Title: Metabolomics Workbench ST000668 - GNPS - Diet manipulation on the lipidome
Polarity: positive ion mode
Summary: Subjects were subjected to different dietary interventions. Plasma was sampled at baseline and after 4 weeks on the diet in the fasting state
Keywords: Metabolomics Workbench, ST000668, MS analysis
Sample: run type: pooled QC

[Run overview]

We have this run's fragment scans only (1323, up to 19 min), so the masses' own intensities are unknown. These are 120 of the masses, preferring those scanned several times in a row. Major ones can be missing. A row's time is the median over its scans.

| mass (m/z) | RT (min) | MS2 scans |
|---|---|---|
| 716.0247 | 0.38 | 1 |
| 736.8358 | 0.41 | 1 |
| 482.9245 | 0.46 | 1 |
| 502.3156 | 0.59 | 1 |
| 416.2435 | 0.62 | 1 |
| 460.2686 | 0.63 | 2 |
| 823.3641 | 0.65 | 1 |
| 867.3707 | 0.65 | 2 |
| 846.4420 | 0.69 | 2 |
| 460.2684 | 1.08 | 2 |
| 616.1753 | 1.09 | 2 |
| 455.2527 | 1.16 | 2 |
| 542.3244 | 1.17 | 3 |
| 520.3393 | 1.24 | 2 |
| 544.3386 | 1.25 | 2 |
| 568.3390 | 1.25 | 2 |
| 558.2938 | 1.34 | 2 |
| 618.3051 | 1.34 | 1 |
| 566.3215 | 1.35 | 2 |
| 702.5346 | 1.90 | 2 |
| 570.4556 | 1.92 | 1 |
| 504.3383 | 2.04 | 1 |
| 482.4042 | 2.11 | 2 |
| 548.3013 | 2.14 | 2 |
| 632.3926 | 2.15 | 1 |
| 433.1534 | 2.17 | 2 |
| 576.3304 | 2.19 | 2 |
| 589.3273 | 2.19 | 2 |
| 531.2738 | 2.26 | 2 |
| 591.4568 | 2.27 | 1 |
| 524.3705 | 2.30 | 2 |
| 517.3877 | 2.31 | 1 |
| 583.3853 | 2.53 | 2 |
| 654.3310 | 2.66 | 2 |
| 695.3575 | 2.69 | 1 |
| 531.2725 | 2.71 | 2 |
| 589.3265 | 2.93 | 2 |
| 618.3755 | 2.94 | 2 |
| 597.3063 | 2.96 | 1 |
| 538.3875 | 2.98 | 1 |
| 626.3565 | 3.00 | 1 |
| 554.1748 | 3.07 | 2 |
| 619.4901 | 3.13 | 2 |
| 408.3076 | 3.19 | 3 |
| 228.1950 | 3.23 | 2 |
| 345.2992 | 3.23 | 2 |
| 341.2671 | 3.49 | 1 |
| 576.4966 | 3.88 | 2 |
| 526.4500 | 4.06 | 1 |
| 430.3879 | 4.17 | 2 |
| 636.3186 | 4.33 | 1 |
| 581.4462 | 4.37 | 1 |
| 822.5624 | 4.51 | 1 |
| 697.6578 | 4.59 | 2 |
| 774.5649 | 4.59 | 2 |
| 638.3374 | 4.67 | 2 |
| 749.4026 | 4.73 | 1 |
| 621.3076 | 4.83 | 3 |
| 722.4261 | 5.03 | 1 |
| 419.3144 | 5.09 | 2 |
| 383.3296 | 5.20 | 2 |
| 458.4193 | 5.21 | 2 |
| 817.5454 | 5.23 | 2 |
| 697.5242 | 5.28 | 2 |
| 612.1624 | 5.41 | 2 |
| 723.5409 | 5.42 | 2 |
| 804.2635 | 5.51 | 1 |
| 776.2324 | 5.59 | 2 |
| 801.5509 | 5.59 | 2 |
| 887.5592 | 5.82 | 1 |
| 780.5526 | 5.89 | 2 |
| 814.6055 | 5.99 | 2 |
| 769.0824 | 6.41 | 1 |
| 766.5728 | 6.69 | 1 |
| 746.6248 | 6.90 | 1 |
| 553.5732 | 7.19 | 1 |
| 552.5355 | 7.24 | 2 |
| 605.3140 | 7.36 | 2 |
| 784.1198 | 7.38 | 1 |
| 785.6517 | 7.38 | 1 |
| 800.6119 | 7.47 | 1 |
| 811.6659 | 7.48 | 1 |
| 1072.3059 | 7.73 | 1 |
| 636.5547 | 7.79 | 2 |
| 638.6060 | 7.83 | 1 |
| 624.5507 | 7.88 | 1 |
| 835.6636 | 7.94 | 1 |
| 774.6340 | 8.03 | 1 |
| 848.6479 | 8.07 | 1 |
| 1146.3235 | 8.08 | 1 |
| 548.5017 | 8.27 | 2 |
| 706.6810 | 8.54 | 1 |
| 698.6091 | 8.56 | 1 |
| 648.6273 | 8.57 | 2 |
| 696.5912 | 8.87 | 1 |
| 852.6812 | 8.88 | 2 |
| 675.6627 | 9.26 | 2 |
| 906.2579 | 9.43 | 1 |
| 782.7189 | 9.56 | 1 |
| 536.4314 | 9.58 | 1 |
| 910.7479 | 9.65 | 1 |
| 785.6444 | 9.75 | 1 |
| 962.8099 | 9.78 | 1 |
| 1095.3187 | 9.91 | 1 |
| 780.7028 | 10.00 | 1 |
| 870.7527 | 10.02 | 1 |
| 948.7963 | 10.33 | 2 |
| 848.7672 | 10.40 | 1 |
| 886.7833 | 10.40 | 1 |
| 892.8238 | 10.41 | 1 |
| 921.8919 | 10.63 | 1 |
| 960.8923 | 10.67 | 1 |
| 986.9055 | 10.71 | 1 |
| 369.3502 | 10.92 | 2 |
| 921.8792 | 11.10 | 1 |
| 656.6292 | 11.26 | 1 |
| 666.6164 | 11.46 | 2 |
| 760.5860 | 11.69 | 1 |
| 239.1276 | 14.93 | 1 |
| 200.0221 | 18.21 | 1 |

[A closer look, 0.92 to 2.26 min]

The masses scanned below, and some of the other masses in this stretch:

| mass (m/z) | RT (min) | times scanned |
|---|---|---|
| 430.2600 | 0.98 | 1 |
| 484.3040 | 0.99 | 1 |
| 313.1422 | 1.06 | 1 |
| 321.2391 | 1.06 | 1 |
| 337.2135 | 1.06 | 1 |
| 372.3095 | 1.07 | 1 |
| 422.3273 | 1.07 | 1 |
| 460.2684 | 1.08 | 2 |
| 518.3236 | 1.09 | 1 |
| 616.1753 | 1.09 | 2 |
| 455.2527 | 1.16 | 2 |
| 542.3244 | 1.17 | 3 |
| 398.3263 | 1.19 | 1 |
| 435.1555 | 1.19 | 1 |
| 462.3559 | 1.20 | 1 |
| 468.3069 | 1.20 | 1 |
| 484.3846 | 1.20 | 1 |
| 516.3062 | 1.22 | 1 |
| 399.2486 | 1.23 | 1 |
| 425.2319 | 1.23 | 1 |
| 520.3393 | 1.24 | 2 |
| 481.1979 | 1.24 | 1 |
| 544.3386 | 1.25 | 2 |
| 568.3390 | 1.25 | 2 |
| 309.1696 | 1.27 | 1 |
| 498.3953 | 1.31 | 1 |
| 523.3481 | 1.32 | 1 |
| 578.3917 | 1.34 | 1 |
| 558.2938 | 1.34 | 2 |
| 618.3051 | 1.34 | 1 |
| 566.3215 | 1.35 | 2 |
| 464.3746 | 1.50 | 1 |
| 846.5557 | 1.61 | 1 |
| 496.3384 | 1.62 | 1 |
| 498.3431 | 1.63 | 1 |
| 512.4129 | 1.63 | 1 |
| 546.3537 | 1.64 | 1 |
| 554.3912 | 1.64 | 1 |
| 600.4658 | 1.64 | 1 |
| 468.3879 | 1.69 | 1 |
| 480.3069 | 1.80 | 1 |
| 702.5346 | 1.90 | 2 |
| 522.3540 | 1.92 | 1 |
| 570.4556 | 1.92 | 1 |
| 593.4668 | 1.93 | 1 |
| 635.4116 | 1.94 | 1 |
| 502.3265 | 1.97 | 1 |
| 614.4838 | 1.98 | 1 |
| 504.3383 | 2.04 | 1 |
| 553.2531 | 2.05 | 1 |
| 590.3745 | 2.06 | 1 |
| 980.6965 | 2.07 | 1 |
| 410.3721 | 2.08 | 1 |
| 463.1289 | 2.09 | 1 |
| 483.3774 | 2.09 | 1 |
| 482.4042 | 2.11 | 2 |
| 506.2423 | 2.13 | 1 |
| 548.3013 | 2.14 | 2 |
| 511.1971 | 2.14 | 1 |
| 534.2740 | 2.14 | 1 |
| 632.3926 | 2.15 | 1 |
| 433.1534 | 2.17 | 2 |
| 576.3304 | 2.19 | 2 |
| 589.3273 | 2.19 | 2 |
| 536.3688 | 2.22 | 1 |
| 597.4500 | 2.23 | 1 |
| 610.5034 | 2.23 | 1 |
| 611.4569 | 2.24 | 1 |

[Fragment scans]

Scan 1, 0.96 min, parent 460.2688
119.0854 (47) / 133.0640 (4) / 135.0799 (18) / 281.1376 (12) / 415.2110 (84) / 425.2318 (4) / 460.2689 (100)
Tentative composition C26H38NO6+. Estimated probability 0.59.
Assigned peaks:
  119.0854 C9H11+
  133.0640 C9H9O+
  135.0799 C9H11O+
  281.1376 C15H21O5+
  415.2110 C24H31O6+
  425.2318 C26H33O5+
  460.2689 precursor

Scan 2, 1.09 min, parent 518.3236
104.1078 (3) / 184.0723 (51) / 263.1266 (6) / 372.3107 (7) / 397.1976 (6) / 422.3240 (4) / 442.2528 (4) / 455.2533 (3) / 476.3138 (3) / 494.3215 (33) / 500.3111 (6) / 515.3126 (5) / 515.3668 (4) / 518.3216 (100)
Lipid: LPC 18:3 (C26H48NO7P, [M+H]+). Double-bond position and branching are not determined.
Assigned peaks:
  184.0723 C5H15NO4P+
  263.1266 C15H19O4+
  372.3107 C21H42NO4+
  422.3240 C25H44NO4+
  455.2533 C24H40O6P+
  476.3138 C24H47NO6P+
  500.3111 C26H47NO6P+
  518.3216 precursor

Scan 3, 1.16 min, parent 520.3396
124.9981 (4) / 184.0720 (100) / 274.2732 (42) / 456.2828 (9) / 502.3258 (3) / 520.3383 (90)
C26H51NO7P+; most likely C26H50NO7P as [M+H]+. No structure assigned. Estimated probability 0.97. Likely class: Glycerophospholipids.
Assigned peaks:
  184.0720 C5H15NO4P+
  274.2732 C16H36NO2+
  520.3383 precursor

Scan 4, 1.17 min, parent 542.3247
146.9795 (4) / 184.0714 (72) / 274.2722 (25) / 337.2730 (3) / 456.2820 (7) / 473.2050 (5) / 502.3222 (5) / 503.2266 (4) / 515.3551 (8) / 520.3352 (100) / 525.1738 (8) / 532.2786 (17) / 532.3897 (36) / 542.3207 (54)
Appears at about the same time as scan 3, and together they fit one molecule, C26H50NO7P, as [M+H]+ there and [M+Na]+ here. From this scan alone: Tentative composition C28H49NO7P+. A better scan would help confirm this. Some main peaks are unassigned, so the spectrum may be mixed.

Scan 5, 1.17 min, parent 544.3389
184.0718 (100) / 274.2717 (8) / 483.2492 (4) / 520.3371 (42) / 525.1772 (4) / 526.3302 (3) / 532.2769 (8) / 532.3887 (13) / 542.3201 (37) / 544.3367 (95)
C28H51NO7P+; most likely C28H50NO7P as [M+H]+. No structure assigned. Estimated probability 0.84. Likely class: Glycerophospholipids.
Assigned peaks:
  184.0718 C5H15NO4P+
  274.2717 C16H36NO2+
  544.3367 precursor

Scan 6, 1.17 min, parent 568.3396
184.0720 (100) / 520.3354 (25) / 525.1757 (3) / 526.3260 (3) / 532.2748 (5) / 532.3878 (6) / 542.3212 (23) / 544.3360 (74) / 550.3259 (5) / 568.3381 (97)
Tentatively the lipid LPC 22:6 (C30H50NO7P, [M+H]+). Estimated probability 0.50.
Assigned peaks:
  184.0720 C5H15NO4P+
  542.3212 C28H49NO7P+
  550.3259 C30H49NO6P+
  568.3381 precursor

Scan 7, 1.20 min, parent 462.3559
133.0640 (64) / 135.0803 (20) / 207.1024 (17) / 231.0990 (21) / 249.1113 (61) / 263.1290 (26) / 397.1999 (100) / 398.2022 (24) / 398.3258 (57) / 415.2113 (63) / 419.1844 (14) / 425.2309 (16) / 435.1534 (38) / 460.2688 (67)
By mass alone: 135.0803 C9H11O+.

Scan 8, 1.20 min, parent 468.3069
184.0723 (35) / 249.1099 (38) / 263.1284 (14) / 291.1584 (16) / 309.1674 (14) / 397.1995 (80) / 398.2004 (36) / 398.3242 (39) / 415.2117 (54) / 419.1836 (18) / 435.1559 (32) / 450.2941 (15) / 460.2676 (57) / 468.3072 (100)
lysophosphatidylcholine; LPC 14:0; C22H46NO7P; [M+H]+.
Assigned peaks:
  184.0723 C5H15NO4P+
  450.2941 C22H45NO6P+
  468.3072 precursor

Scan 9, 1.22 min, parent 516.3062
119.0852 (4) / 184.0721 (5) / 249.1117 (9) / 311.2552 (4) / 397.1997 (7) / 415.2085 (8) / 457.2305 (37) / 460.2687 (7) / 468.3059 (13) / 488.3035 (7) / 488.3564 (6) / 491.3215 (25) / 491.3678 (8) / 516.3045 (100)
Tentatively the lipid LPC 16:1 (C24H48NO7P, [M+Na]+). Estimated probability 0.59.
Assigned peaks:
  119.0852 C9H11+
  249.1117 C14H17O4+
  311.2552 C17H36NaO3+
  457.2305 C21H39NaO7P+
  468.3059 C22H47NO7P+
  516.3045 precursor

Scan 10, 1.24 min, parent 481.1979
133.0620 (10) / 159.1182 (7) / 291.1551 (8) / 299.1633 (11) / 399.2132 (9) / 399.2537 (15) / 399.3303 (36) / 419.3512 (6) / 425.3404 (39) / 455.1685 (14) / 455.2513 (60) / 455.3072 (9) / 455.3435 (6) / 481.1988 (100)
Tentative composition C26H34KO6+. Another ion of the same compound would help confirm this. Some main peaks are unassigned, so the spectrum may be mixed.

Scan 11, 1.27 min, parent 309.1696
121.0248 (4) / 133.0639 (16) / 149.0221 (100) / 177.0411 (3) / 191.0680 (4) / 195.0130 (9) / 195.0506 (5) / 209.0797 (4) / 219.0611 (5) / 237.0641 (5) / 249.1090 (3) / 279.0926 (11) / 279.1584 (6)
C17H25O5+; most likely C17H24O5 as [M+H]+. No structure assigned. Estimated probability 0.92. Likely class: Benzene and substituted derivatives.
Assigned peaks:
  133.0639 C9H9O+
  149.0221 C8H5O3+
  209.0797 C11H13O4+
  279.1584 C16H23O4+

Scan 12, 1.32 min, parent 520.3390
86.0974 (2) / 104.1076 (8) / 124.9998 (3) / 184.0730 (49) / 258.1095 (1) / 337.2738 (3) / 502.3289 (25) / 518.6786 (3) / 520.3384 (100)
Lipid: LPC 18:2 (C26H50NO7P, [M+H]+).
Assigned peaks:
  104.1076 C5H14NO+
  124.9998 C2H6O4P+
  184.0730 C5H15NO4P+
  337.2738 C21H37O3+
  502.3289 C26H49NO6P+
  520.3384 precursor

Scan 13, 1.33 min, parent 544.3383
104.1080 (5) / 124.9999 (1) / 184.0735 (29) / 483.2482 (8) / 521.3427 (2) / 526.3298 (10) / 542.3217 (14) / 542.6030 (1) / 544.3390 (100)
[M+H]+ of LPC 20:4, C28H50NO7P (rule-based lipid annotation). Double-bond position and branching are not determined.
Assigned peaks:
  184.0735 C5H15NO4P+
  526.3298 C28H49NO6P+
  544.3390 precursor

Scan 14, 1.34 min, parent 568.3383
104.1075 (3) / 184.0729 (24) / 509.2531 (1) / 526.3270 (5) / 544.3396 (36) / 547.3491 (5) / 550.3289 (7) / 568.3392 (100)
LPC 22:6, C30H50NO7P, [M+H]+; lysophosphatidylcholine by its class-specific fragments. The chain is known only by its carbons and double bonds.
Assigned peaks:
  104.1075 C5H14NO+
  184.0729 C5H15NO4P+
  526.3270 C28H49NO6P+
  550.3289 C30H49NO6P+
  568.3392 precursor

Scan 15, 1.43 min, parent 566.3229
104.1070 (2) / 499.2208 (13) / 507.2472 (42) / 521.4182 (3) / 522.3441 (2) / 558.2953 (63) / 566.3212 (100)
Ion formula C28H50NNaO7P+; adduct and structure open.

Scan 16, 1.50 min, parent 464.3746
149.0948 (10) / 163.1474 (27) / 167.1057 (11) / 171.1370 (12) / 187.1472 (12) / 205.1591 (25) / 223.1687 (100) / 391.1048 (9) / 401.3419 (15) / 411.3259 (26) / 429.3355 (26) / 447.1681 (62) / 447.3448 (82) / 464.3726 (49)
By mass alone: 163.1474 C12H19+.

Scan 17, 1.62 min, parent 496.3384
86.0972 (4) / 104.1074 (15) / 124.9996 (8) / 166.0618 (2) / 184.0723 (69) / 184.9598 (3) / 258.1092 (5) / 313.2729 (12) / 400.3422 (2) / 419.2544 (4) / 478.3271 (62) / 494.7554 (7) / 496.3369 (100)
Fragments are those of a lysophosphatidylcholine. Mass fits LPC 16:0, C24H50NO7P, as [M+H]+.
Assigned peaks:
  104.1074 C5H14NO+
  124.9996 C2H6O4P+
  184.0723 C5H15NO4P+
  258.1092 C8H21NO6P+
  313.2729 C19H37O3+
  419.2544 C21H40O6P+
  478.3271 C24H49NO6P+
  496.3369 precursor

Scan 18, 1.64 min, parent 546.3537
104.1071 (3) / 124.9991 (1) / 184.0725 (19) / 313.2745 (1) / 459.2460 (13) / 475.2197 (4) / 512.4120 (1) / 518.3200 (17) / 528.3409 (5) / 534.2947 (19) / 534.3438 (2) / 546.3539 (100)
Level 3: LPC 20:3 | C28H52NO7P | [M+H]+. Double-bond position and branching are not determined.
Assigned peaks:
  104.1071 C5H14NO+
  184.0725 C5H15NO4P+
  313.2745 C19H37O3+
  518.3200 C26H49NO7P+
  528.3409 C28H51NO6P+
  546.3539 precursor

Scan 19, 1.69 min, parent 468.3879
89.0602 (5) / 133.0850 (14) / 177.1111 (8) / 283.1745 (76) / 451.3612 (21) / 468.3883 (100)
C24H54NO7+; most likely C24H50O7 as [M+NH4]+. No structure assigned. Estimated probability 0.98. Likely class: Organooxygen compounds.
Assigned peaks:
  283.1745 C12H27O7+
  451.3612 C24H51O7+
  468.3883 precursor
Structure candidates for C24H50O7 [M+NH4]+, most likely first:
  45% Hexaethylene glycol monododecyl ether, CCCCCCCCCCCCOCCOCCOCCOCCOCCOCCO
  4% CCCCCCCCCCC(C)OCCOCCOCCOCCOCCOCCO (in silico)
  3% CCCCCCCC(CCCC)OCCOCCOCCOCCOCCOCCO
  48% something else

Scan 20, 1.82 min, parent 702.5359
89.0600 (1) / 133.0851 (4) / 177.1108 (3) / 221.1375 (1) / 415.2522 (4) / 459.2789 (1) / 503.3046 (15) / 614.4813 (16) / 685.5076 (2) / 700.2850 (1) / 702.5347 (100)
No annotation.

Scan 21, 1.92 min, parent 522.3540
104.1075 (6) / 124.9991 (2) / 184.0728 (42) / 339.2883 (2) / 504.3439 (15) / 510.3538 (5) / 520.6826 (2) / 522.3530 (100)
Fragments are those of a lysophosphatidylcholine. Mass fits LPC 18:1, C26H52NO7P, as [M+H]+. Double-bond position and branching are not determined.
Assigned peaks:
  104.1075 C5H14NO+
  184.0728 C5H15NO4P+
  339.2883 C21H39O3+
  504.3439 C26H51NO6P+
  522.3530 precursor

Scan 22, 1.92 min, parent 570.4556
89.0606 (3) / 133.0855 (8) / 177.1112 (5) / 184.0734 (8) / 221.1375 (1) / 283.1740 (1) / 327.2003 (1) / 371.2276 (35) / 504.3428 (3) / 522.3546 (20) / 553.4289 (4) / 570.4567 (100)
C29H64NO9+; most likely C29H60O9 as [M+NH4]+. No structure assigned. Estimated probability 0.91.
Assigned peaks:
  133.0855 C6H13O3+
  177.1112 C8H17O4+
  327.2003 C14H31O8+
  371.2276 C16H35O9+
  553.4289 C29H61O9+
  570.4567 precursor
Structure candidates for C29H60O9 [M+NH4]+, most likely first:
  23% CCCCCCCCCCCC(C)OCCOCCOCCOCCOCCOCCOCCOCCO
  6% CCCCCCCCCCCCCOCCOCCOCCOCCOCCOCCOCCOCCO
  3% CCCCCCC(CCCCCC)OCCOCCOCCOCCOCCOCCOCCOCCO (in silico)
  68% something else

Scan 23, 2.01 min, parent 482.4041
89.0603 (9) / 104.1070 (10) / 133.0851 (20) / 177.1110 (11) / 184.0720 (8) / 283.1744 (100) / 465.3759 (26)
C25H56NO7+; most likely C25H52O7 as [M+NH4]+. No structure assigned. Estimated probability 0.94. Likely class: Organooxygen compounds.
Assigned peaks:
  283.1744 C12H27O7+
  465.3759 C25H53O7+
Structure candidates for C25H52O7 [M+NH4]+, most likely first:
  22% CCCCCCCCCCCCCOCCOCCOCCOCCOCCOCCO
  10% CCCCCCCCCCCC(C)OCCOCCOCCOCCOCCOCCO (in silico)
  68% something else

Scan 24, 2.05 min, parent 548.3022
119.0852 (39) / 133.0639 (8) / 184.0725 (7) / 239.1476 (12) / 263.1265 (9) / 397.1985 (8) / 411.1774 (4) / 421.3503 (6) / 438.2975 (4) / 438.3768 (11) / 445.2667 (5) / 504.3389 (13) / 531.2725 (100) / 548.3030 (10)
Tentative composition C33H42NO6+. A better scan would help confirm this. Estimated probability 0.65.
Assigned peaks:
  119.0852 C9H11+
  133.0639 C9H9O+
  239.1476 C10H23O6+
  263.1265 C15H19O4+
  397.1985 C24H29O5+
  411.1774 C24H27O6+
  531.2725 C33H39O6+
  548.3030 precursor

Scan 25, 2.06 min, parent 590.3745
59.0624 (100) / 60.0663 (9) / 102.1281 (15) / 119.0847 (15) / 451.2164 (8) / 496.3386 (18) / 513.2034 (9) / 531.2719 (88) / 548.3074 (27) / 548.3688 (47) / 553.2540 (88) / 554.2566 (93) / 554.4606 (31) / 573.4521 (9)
By mass alone: 119.0847 C9H11+, 102.1281 C6H16N+.

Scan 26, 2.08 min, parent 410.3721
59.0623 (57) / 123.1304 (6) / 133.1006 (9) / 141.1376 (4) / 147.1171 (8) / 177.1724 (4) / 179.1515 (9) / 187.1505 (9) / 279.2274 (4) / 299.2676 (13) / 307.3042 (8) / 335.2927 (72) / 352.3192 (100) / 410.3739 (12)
By mass alone: 147.1171 C11H15+, 133.1006 C10H13+.

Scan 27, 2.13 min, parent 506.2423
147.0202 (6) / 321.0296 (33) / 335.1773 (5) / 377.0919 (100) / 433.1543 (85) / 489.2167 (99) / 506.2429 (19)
C23H42NO7P2+; most likely C23H38O7P2 as [M+NH4]+. No structure assigned. Estimated probability 0.81.
Assigned peaks:
  147.0202 C5H8O3P+
  321.0296 C11H15O7P2+
  335.1773 C19H28O3P+
  377.0919 C15H23O7P2+
  433.1543 C19H31O7P2+
  489.2167 C23H39O7P2+
  506.2429 precursor
Structure candidates for C23H38O7P2 [M+NH4]+, most likely first:
  18% CC(C)(C)c1cc(C(C)(C)C)c(OP2OCC3(CO2)COP(=O)(O)OC3)c(C(C)(C)C)c1 (in silico)
  82% something else

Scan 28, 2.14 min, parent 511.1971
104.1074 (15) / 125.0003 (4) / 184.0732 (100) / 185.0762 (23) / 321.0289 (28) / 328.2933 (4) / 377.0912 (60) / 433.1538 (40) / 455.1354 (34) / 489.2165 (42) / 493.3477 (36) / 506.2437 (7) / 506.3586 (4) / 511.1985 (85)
Elutes with scan 27, and the two masses fit one molecule, C23H38O7P2, as [M+NH4]+ there and [M+Na]+ here. Without that clue: Losses from the precursor: C4H8 to 455.1354. By mass alone: 104.1074 C5H14NO+.

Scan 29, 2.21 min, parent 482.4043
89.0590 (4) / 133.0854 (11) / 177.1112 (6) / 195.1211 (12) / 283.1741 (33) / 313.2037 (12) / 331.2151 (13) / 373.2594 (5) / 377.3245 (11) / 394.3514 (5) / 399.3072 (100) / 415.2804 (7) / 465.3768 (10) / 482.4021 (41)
Ion formula C25H56NO7+; adduct and structure open. A better scan would help confirm this. Some main peaks are unassigned, so the spectrum may be mixed.

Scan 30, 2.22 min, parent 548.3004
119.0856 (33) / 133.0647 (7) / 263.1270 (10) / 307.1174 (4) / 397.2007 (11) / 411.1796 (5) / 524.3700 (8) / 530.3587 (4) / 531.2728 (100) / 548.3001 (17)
C33H42NO6+; most likely C33H38O6 as [M+NH4]+. No structure assigned. Estimated probability 0.90.
Assigned peaks:
  119.0856 C9H11+
  133.0647 C9H9O+
  263.1270 C15H19O4+
  397.2007 C24H29O5+
  411.1796 C24H27O6+
  531.2728 C33H39O6+
  548.3001 precursor

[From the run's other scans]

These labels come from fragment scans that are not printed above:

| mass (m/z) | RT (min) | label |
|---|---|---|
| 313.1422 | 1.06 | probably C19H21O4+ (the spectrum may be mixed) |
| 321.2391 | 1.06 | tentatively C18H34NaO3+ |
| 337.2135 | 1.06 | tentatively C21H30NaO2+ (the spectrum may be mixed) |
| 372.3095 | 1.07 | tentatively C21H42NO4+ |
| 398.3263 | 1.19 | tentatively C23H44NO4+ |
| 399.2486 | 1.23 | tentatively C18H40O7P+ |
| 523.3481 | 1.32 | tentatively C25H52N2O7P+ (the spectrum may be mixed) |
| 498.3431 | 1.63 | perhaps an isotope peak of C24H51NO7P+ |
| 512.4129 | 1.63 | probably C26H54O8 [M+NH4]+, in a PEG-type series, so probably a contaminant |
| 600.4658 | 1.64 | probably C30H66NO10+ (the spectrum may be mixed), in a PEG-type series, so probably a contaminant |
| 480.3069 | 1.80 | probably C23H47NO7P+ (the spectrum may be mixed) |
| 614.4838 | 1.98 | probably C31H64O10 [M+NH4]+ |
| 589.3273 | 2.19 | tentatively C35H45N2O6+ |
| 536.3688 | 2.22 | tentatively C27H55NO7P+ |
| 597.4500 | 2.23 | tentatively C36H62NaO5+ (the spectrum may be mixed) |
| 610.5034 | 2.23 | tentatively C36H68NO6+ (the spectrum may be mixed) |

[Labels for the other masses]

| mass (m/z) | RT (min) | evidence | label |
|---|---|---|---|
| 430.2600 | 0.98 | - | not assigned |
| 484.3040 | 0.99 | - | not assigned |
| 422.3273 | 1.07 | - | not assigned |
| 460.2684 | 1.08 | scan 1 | tentatively C26H38NO6+ |
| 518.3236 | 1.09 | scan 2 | LPC 18:3, C26H48NO7P [M+H]+ |
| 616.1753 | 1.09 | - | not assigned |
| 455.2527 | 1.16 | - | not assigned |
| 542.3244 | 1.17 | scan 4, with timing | tentatively C28H49NO7P+ (the spectrum may be mixed), though it may just be [M+Na]+ of the molecule that gives 520.3393 (LPC 18:2) |
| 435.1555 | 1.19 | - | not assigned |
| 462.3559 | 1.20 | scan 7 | not assigned |
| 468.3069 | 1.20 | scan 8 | LPC 14:0, C22H46NO7P [M+H]+ |
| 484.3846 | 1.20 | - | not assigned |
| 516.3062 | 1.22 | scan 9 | tentatively LPC 16:1, C24H48NO7P [M+Na]+ |
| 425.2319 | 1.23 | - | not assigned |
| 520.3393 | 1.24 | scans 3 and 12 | LPC 18:2, C26H50NO7P [M+H]+ |
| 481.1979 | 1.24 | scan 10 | tentatively C26H34KO6+ (the spectrum may be mixed) |
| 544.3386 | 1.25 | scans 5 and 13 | LPC 20:4, C28H50NO7P [M+H]+ |
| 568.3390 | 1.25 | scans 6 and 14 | LPC 22:6, C30H50NO7P [M+H]+ |
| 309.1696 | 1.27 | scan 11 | probably C17H24O5 [M+H]+ |
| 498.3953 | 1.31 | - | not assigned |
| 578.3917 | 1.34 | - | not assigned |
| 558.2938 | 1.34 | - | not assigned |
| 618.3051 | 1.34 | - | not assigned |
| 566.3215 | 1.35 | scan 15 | probably C28H50NNaO7P+ |
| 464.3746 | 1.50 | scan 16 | not assigned |
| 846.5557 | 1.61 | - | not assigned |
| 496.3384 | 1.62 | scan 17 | LPC 16:0, C24H50NO7P [M+H]+ |
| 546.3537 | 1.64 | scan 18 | LPC 20:3, C28H52NO7P [M+H]+ |
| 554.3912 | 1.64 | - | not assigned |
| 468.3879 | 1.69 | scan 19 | probably C24H50O7 [M+NH4]+, in a PEG-type series, so probably a contaminant |
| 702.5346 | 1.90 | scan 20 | not assigned |
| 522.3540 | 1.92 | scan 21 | LPC 18:1, C26H52NO7P [M+H]+ |
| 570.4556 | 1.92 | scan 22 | probably C29H60O9 [M+NH4]+ |
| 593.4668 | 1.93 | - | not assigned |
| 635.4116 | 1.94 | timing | probably [M+K]+ of the molecule that gives 614.4838 (C31H64O10) |
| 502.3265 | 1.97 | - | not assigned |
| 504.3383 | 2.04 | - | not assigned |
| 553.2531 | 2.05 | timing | probably [M+Na]+ of the molecule that gives 548.3013 (C33H38O6) |
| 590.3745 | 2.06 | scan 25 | not assigned |
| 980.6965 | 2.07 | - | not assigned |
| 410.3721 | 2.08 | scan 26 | not assigned |
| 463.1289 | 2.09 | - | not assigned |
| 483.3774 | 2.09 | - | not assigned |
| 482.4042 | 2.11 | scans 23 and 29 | probably C25H52O7 [M+NH4]+ |
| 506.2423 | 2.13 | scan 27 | probably C23H38O7P2 [M+NH4]+ |
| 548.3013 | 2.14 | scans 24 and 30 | probably C33H38O6 [M+NH4]+ |
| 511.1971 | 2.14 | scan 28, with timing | probably [M+Na]+ of the molecule that gives 506.2423 (C23H38O7P2) |
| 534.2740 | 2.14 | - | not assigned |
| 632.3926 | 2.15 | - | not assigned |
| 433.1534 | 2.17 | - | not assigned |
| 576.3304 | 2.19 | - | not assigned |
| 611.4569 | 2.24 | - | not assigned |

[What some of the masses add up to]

- At 1.98 min, 2 masses probably come from one molecule, C31H64O10: 614.4838 [M+NH4]+ and 635.4116 [M+K]+.
- At 2.13 min, 2 masses probably come from one molecule, C23H38O7P2: 506.2423 [M+NH4]+ and 511.1971 [M+Na]+.
- At 2.14 min, 2 masses probably come from one molecule, C33H38O6: 548.3013 [M+NH4]+ and 553.2531 [M+Na]+.